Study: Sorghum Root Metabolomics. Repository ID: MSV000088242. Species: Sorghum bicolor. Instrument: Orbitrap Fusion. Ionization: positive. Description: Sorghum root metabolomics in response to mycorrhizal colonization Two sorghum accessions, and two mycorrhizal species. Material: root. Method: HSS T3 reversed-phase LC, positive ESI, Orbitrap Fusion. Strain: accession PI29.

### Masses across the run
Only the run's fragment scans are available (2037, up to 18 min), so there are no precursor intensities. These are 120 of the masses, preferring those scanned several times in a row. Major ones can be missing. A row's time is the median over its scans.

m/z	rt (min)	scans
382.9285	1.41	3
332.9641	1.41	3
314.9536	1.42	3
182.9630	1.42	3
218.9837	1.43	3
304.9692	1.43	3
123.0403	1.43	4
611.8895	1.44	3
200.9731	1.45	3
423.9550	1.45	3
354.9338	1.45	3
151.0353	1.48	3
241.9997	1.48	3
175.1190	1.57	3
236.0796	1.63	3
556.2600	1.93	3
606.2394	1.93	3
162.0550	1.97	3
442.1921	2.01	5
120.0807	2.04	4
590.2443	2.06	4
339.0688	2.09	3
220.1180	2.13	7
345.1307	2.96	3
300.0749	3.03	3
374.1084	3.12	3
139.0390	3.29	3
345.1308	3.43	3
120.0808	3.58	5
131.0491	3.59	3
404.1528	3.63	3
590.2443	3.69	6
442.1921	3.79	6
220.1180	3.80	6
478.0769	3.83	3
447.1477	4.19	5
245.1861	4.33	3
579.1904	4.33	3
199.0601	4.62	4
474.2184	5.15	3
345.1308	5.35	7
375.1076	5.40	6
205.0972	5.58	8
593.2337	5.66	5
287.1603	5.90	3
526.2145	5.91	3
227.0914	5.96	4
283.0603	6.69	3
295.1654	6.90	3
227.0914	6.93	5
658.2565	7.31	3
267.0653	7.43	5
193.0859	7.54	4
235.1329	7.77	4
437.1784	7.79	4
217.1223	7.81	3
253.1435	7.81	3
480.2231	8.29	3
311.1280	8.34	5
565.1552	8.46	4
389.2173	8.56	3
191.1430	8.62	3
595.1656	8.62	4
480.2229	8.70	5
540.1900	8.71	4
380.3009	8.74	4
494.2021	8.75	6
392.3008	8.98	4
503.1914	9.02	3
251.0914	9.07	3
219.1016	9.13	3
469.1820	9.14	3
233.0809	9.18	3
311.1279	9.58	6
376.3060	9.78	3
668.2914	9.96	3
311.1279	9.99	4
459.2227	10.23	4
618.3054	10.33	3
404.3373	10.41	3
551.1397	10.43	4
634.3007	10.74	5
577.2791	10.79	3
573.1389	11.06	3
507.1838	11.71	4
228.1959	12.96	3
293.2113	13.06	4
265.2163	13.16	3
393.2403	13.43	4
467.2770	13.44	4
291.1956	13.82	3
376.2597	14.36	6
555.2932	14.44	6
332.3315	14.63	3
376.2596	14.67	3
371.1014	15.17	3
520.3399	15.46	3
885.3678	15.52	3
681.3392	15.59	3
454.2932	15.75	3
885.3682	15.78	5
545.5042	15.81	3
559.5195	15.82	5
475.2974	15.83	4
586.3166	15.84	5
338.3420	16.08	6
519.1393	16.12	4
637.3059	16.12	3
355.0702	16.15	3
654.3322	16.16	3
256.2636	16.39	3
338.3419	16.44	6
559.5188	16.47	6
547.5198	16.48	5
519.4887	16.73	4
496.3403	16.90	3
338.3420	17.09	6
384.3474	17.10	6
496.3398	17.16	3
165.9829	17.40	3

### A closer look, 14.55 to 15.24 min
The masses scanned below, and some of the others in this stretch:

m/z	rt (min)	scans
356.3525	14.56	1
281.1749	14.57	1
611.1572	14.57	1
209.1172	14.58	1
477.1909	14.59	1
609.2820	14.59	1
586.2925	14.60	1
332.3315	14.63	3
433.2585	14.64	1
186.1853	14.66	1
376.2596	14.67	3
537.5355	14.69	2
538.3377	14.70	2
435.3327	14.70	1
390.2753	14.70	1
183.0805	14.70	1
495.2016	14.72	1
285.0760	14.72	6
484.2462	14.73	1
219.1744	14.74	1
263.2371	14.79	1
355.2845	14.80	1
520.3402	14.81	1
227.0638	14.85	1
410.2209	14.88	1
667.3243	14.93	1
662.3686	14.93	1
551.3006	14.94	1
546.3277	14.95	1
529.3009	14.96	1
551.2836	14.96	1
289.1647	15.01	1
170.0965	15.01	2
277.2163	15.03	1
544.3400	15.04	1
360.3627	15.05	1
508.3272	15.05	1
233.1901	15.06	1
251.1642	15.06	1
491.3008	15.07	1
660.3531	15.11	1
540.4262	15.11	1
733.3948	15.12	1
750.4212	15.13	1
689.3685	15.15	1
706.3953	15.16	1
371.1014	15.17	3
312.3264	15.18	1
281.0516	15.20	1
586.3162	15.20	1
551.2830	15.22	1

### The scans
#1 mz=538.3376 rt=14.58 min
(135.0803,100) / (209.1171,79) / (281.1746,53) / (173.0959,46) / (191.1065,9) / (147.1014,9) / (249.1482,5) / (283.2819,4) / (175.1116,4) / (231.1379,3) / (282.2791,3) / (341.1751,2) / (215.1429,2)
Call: Ion C29H48NO8+, likely [M+NH4]+ of C29H44O8; structure open. Estimated probability 0.91.
Candidates for C29H44O8 [M+NH4]+, with the chance of each: COCC(C)OCC(O)COc1ccc(C(C)(C)c2ccc(OCC(O)COC(C)COC)cc2)cc1 (in silico), p=0.19; not listed, p=0.81
Annotated peaks: 135.0803: C9H11O+; 147.1014: C7H15O3+; 173.0959: C12H13O+; 175.1116: C12H15O+; 191.1065: C12H15O2+; 209.1171: C12H17O3+; 249.1482: C15H21O3+

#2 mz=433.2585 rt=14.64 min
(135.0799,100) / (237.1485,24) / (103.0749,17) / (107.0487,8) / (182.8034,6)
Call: Ion C25H37O6+, likely [M+H]+ of C25H36O6; structure open. Estimated probability 0.88.
Candidates for C25H36O6 [M+H]+, with the chance of each: COCC(O)COc1ccc(C(C)(C)c2ccc(OCC(O)COC(C)C)cc2)cc1, p=0.12; CCOCC(O)COc1ccc(C(C)(C)c2ccc(OCC(O)COCC)cc2)cc1, p=0.06; CC(CO)(CO)COc1ccc(C(C)(C)c2ccc(OCC(C)(CO)CO)cc2)cc1, p=0.05; COCCOCCOc1ccc(C(C)(C)c2ccc(OCCOCCOC)cc2)cc1, p=0.04; CCOCC(O)COc1ccc(C(C)(C)c2ccc(OC(CO)COCC)cc2)cc1, p=0.04; not listed, p=0.69
Annotated peaks: 103.0749: C5H11O2+; 107.0487: C7H7O+; 135.0799: C9H11O+; 237.1485: C14H21O3+

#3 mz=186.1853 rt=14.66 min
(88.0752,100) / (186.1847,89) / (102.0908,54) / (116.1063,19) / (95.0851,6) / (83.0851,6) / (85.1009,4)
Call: Ion C11H24NO+, likely [M+H]+ of C11H23NO; structure open. Estimated probability 1.00.
Candidates for C11H23NO [M+H]+, with the chance of each: undecanamide, CCCCCCCCCCC(N)=O, p=0.49; not listed, p=0.51
Annotated peaks: 83.0851: C6H11+; 85.1009: C6H13+; 88.0752: C4H10NO+; 95.0851: C7H11+; 102.0908: C5H12NO+; 116.1063: C6H14NO+; 186.1847: C11H24NO+ (precursor)

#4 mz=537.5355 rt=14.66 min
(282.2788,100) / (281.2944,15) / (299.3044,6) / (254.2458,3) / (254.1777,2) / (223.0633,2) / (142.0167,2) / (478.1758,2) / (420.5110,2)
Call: Tentatively N-[2-(hexadecanoylamino)ethyl]hexadecanamide, CCCCCCCCCCCCCCCC(=O)NCCNC(=O)CCCCCCCCCCCCCCC or a related isomer (C34H68N2O2, [M+H]+). Estimated probability 0.56.
Annotated peaks: 281.2944: C18H37N2+; 282.2788: C18H36NO+; 299.3044: C18H39N2O+

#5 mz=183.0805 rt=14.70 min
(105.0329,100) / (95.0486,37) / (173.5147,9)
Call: Ion C13H11O+, likely [M+H]+ of C13H10O; structure open. This scan alone may not settle the call. Estimated probability 0.90.
Candidates for C13H10O [M+H]+, with the chance of each: Benzophenone, O=C(c1ccccc1)c1ccccc1, p=0.43; not listed, p=0.57
Annotated peaks: 95.0486: C6H7O+; 105.0329: C7H5O+

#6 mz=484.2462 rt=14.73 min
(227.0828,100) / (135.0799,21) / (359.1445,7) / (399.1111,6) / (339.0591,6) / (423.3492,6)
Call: Ion C25H39ClNO6+, likely [M+NH4]+ of C25H35ClO6; structure open. Estimated probability 0.96.
Candidates for C25H35ClO6 [M+NH4]+, with the chance of each: CC(C)(c1ccc(OCC(O)CCl)cc1)c1ccc(OCC(O)COCCCCO)cc1, p=0.19; CCOCCOCC(O)COc1ccc(C(C)(C)c2ccc(OCC(O)CCl)cc2)cc1 (in silico), p=0.04; not listed, p=0.77
Annotated peaks: 135.0799: C9H11O+; 227.0828: C12H16ClO2+

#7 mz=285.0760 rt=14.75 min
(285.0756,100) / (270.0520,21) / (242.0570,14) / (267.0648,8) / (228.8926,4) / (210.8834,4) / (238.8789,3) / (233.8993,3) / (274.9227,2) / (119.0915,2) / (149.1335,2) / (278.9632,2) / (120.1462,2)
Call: Ion C16H13O5+, likely [M+H]+ of C16H12O5; structure open. This scan alone may not settle the call. Estimated probability 0.77.
Annotated peaks: 242.0570: C14H10O4+•; 267.0648: C16H11O4+; 270.0520: C15H10O5+•; 285.0756: C16H13O5+ (precursor)

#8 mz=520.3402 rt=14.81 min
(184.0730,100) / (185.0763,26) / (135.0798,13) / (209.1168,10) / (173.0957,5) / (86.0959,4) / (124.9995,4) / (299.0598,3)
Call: Ion C26H51NO7P+, likely [M+H]+ of C26H50NO7P; structure open. Estimated probability 0.95.
Annotated peaks: 135.0798: C9H11O+; 173.0957: C12H13O+; 184.0730: C5H15NO4P+; 209.1168: C12H17O3+

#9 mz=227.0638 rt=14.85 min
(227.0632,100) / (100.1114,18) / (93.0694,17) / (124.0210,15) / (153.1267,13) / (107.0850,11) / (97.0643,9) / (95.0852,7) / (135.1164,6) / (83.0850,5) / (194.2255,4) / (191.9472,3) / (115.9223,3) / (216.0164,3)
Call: Tentative composition C13H11N2S+.

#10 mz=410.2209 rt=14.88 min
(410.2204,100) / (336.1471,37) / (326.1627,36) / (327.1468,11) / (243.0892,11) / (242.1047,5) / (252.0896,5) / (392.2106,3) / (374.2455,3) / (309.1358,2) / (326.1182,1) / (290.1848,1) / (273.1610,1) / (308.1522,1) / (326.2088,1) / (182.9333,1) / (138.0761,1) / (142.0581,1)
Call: Tentative composition C21H33ClN3O3+. Estimated probability 0.57.
Annotated peaks: 242.1047: C11H17ClN3O+; 243.0892: C11H16ClN2O2+; 252.0896: C12H15ClN3O+; 309.1358: C16H22ClN2O2+; 326.1627: C18H27ClO3+•; 336.1471: C19H25ClO3+•; 410.2204: C21H33ClN3O3+ (precursor)

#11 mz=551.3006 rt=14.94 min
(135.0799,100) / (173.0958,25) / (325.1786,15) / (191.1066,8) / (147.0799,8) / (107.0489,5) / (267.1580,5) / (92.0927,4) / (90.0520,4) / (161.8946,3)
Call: Tentative composition C33H43O7+. Estimated probability 0.64.
Annotated peaks: 107.0489: C7H7O+; 135.0799: C9H11O+; 147.0799: C10H11O+; 173.0958: C12H13O+; 191.1066: C12H15O2+; 267.1580: C15H23O4+; 325.1786: C21H25O3+

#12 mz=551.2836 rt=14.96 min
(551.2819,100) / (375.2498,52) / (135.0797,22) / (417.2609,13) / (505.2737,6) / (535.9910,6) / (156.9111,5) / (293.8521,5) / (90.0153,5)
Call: Ion C27H44NaO10+, likely [M+Na]+ of C27H44O10; structure open. This scan alone may not settle the call. Estimated probability 0.91.
Annotated peaks: 135.0797: C9H11O+; 375.2498: C21H36NaO4+; 417.2609: C25H37O5+; 505.2737: C26H42NaO8+; 551.2819: C27H44NaO10+ (precursor)

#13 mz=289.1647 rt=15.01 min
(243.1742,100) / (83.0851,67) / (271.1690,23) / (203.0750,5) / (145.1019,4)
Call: The ion is C14H25O6+. This scan alone may not settle the call. Some main peaks are unassigned, so the spectrum may be mixed.

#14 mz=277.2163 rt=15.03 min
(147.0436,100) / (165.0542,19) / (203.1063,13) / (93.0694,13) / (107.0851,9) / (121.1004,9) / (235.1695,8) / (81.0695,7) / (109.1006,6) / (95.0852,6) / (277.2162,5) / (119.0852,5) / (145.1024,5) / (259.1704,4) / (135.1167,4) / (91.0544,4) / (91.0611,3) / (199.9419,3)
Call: The ion is C18H29O2+.

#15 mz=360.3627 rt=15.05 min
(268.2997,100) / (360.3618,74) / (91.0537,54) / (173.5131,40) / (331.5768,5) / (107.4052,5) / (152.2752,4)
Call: [M]+ of C25H46N: Cetalkonium, CCCCCCCCCCCCCCCC[N+](C)(C)Cc1ccccc1, or an isomer much like it. Estimated probability 0.93. Likely class: Benzene and substituted derivatives.
Annotated peaks: 91.0537: C7H7+; 268.2997: C18H38N+; 360.3618: C25H46N+ (precursor)

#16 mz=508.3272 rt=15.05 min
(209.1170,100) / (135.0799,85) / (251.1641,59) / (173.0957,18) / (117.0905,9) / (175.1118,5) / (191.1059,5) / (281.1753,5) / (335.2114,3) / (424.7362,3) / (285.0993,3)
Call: Ion C28H46NO7+, likely [M+NH4]+ of C28H42O7; structure open. Estimated probability 0.96.
Candidates for C28H42O7 [M+NH4]+, with the chance of each: COCC(C)OCC(O)COc1ccc(C(C)(C)c2ccc(OCC(O)COC(C)C)cc2)cc1 (in silico), p=0.16; not listed, p=0.84
Annotated peaks: 117.0905: C6H13O2+; 135.0799: C9H11O+; 173.0957: C12H13O+; 175.1118: C12H15O+; 191.1059: C12H15O2+; 209.1170: C12H17O3+; 251.1641: C15H23O3+

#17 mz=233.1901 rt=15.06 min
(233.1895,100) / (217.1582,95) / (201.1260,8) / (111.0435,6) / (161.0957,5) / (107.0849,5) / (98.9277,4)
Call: Ion C16H25O+, likely [M+H]+ of C16H24O; structure open. Estimated probability 0.76.
Candidates for C16H24O [M+H]+, with the chance of each: 1-(3,5-ditert-butylphenyl)ethanone, CC(=O)c1cc(C(C)(C)C)cc(C(C)(C)C)c1, p=0.10; not listed, p=0.90
Annotated peaks: 107.0849: C8H11+; 161.0957: C11H13O+; 217.1582: C15H21O+; 233.1895: C16H25O+ (precursor)

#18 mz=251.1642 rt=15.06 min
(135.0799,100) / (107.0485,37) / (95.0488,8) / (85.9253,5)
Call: The ion is C15H23O3+. Possibly formed in the source. Estimated probability 0.99.
Annotated peaks: 95.0488: C6H7O+; 107.0485: C7H7O+; 135.0799: C9H11O+

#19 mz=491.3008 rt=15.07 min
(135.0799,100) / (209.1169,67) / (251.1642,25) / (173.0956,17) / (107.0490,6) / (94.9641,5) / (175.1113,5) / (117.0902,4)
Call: Elutes with scan 16, and together they fit one molecule, C28H42O7, as [M+NH4]+ there and [M+H]+ here. The ion is then C28H43O7+.
Annotated peaks: 107.0490: C7H7O+; 117.0902: C6H13O2+; 135.0799: C9H11O+; 173.0956: C12H13O+; 175.1113: C12H15O+; 209.1169: C12H17O3+

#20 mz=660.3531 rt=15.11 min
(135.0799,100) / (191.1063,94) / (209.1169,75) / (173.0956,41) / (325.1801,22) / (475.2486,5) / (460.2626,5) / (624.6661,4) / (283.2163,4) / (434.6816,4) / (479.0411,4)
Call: [M+NH4]+ of C39H46O8, probably CC(C)(c1ccc(OCC(O)CO)cc1)c1ccc(OCC(O)COc2ccc(C(C)(C)c3ccc(OCC4CO4)cc3)cc2)cc1. Estimated probability 0.76. Likely class: Benzene and substituted derivatives.
Candidates for C39H46O8 [M+NH4]+, with the chance of each: CC(C)(c1ccc(OCC(O)CO)cc1)c1ccc(OCC(O)COc2ccc(C(C)(C)c3ccc(OCC4CO4)cc3)cc2)cc1, p=0.76; not listed, p=0.24
Annotated peaks: 135.0799: C9H11O+; 173.0956: C12H13O+; 191.1063: C12H15O2+ from *C(C)(C)c1ccc(OCC2CO2)cc1; 209.1169: C12H17O3+ from *C(C)(C)c1ccc(OCC(O)CO)cc1

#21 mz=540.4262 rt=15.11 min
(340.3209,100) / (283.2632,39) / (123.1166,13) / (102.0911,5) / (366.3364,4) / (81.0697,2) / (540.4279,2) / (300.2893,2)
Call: The ion is C31H58NO6+.

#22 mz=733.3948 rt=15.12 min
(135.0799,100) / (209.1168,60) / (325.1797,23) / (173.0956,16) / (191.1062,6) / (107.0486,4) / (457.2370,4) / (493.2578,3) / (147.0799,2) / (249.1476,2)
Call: Tentatively CC(C)(c1ccc(OCC(O)CO)cc1)c1ccc(OCC(O)CCCC(O)COc2ccc(C(C)(C)c3ccc(OCC(O)CO)cc3)cc2)cc1 or a related isomer (C43H56O10, [M+H]+). Estimated probability 0.52. Likely class: Benzene and substituted derivatives.
Annotated peaks: 135.0799: C9H11O+; 173.0956: C12H13O+; 191.1062: C12H15O2+; 209.1168: C12H17O3+

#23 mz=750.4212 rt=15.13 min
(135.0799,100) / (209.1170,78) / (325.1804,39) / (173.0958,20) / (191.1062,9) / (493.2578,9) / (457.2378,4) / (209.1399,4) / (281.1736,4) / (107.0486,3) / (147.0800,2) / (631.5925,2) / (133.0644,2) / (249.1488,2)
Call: Comes out with scan 22, and together they fit one molecule, C43H56O10, as [M+H]+ there and [M+NH4]+ here. That would make the ion C43H60NO10+.
Annotated peaks: 135.0799: C9H11O+; 173.0958: C12H13O+; 191.1062: C12H15O2+; 209.1170: C12H17O3+; 325.1804: C24H23N+•; 493.2578: C30H37O6+

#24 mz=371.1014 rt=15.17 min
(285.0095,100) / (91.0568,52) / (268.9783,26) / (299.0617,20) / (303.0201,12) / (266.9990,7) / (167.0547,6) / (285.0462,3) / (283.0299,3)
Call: Reads as siloxane background ion. Estimated probability 0.95.

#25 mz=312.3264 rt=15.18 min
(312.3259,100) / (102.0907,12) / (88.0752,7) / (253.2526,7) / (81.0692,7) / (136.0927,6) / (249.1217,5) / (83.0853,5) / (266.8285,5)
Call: Ion C20H42NO+, likely [M+H]+ of C20H41NO; structure open. Estimated probability 0.78.
Candidates for C20H41NO [M+H]+, with the chance of each: 4-hexadecylmorpholine, CCCCCCCCCCCCCCCCN1CCOCC1, p=0.17; Icosanamide, CCCCCCCCCCCCCCCCCCCC(N)=O, p=0.08; not listed, p=0.75
Annotated peaks: 81.0692: C6H9+; 83.0853: C6H11+; 88.0752: C4H10NO+; 102.0907: C5H12NO+; 312.3259: C20H42NO+ (precursor)

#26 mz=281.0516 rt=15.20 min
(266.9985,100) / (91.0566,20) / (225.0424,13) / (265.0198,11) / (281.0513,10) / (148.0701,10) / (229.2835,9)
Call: Reads as siloxane background ion. Estimated probability 0.95.

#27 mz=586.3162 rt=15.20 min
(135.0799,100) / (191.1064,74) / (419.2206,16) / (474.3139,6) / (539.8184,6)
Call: Tentatively CC(C)(c1ccc(O)cc1)c1ccc(OCC(O)COc2ccc(C(C)(C)c3ccc(OCC4CO4)cc3)cc2)cc1 (C36H40O6, [M+NH4]+). Estimated probability 0.56.
Candidates for C36H40O6 [M+NH4]+, with the chance of each: CC(C)(c1ccc(O)cc1)c1ccc(OCC(O)COc2ccc(C(C)(C)c3ccc(OCC4CO4)cc3)cc2)cc1, p=0.56; CC1(C)c2ccc(cc2)OCC(O)COc2ccc(cc2)C(C)(C)c2ccc(cc2)OCC(O)COc2ccc1cc2, p=0.12; not listed, p=0.32
Annotated peaks: 135.0799: C9H11O+; 191.1064: C12H15O2+; 419.2206: C27H31O4+; 474.3139: C35H40N+

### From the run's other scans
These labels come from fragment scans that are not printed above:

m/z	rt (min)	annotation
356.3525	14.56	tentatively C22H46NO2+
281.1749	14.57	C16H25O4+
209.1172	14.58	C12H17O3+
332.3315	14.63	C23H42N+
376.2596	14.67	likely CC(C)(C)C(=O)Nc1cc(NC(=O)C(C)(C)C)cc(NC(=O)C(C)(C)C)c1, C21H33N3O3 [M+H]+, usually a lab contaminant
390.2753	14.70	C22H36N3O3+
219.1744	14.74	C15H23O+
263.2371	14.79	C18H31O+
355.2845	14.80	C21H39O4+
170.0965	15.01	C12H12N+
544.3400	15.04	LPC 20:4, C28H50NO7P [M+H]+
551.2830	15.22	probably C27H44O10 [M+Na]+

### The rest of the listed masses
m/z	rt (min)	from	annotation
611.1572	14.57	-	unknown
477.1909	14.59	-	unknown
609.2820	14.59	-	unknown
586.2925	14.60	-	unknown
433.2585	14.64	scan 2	probably C25H36O6 [M+H]+
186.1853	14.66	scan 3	probably C11H23NO [M+H]+
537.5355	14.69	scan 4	tentatively N-[2-(hexadecanoylamino)ethyl]hexadecanamide or an isomer, C34H68N2O2 [M+H]+, usually a lab contaminant
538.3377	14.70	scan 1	probably C29H44O8 [M+NH4]+
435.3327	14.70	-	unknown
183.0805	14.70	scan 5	probably C13H10O [M+H]+
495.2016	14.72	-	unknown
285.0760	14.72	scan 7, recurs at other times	probably C16H12O5 [M+H]+ (perhaps background, or a peak's tail)
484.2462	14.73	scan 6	probably C25H35ClO6 [M+NH4]+
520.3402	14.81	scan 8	probably C26H50NO7P [M+H]+
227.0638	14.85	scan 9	tentatively C13H11N2S+
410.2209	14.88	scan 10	tentatively C21H33ClN3O3+
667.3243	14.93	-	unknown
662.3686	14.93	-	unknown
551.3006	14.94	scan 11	tentatively C33H43O7+
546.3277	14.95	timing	probably [M+NH4]+ of the molecule that gives 551.2836 (C27H44O10)
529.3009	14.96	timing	probably [M+H]+ of the molecule that gives 551.2836 (C27H44O10)
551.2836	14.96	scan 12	probably C27H44O10 [M+Na]+
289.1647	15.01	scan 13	probably C14H25O6+ (the spectrum may be mixed)
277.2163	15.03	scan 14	probably C18H29O2+
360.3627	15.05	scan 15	Cetalkonium or an isomer, C25H46N [M]+, usually a lab contaminant
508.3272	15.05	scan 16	probably C28H42O7 [M+NH4]+
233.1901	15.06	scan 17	probably C16H24O [M+H]+
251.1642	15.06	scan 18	C15H23O3+
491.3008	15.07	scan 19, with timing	probably [M+H]+ of the molecule that gives 508.3272 (C28H42O7)
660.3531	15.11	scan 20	likely CC(C)(c1ccc(OCC(O)CO)cc1)c1ccc(OCC(O)COc2ccc(C(C)(C)c3ccc(OCC4CO4)cc3)cc2)cc1, C39H46O8 [M+NH4]+, usually a lab contaminant
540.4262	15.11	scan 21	probably C31H58NO6+
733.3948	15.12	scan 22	tentatively CC(C)(c1ccc(OCC(O)CO)cc1)c1ccc(OCC(O)CCCC(O)COc2ccc(C(C)(C)c3ccc(OCC(O)CO)cc3)cc2)cc1 or an isomer, C43H56O10 [M+H]+
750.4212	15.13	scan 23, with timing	probably [M+NH4]+ of the molecule that gives 733.3948 (C43H56O10)
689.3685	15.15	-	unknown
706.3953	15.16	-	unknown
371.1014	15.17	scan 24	probably a siloxane background ion
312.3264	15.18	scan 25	probably C20H41NO [M+H]+
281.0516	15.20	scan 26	probably a siloxane background ion
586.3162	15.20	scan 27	tentatively CC(C)(c1ccc(O)cc1)c1ccc(OCC(O)COc2ccc(C(C)(C)c3ccc(OCC4CO4)cc3)cc2)cc1, C36H40O6 [M+NH4]+, usually a lab contaminant

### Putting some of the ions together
- At 14.96 min, 3 masses probably come from one molecule, C27H44O10: 551.2836 [M+Na]+, 529.3009 [M+H]+ and 546.3277 [M+NH4]+.
- At 15.05 min, 2 masses probably come from one molecule, C28H42O7: 508.3272 [M+NH4]+ and 491.3008 [M+H]+.
- At 15.12 min, 2 masses probably come from one molecule, tentatively CC(C)(c1ccc(OCC(O)CO)cc1)c1ccc(OCC(O)CCCC(O)COc2ccc(C(C)(C)c3ccc(OCC(O)CO)cc3)cc2)cc1 or an isomer (C43H56O10): 733.3948 [M+H]+ and 750.4212 [M+NH4]+.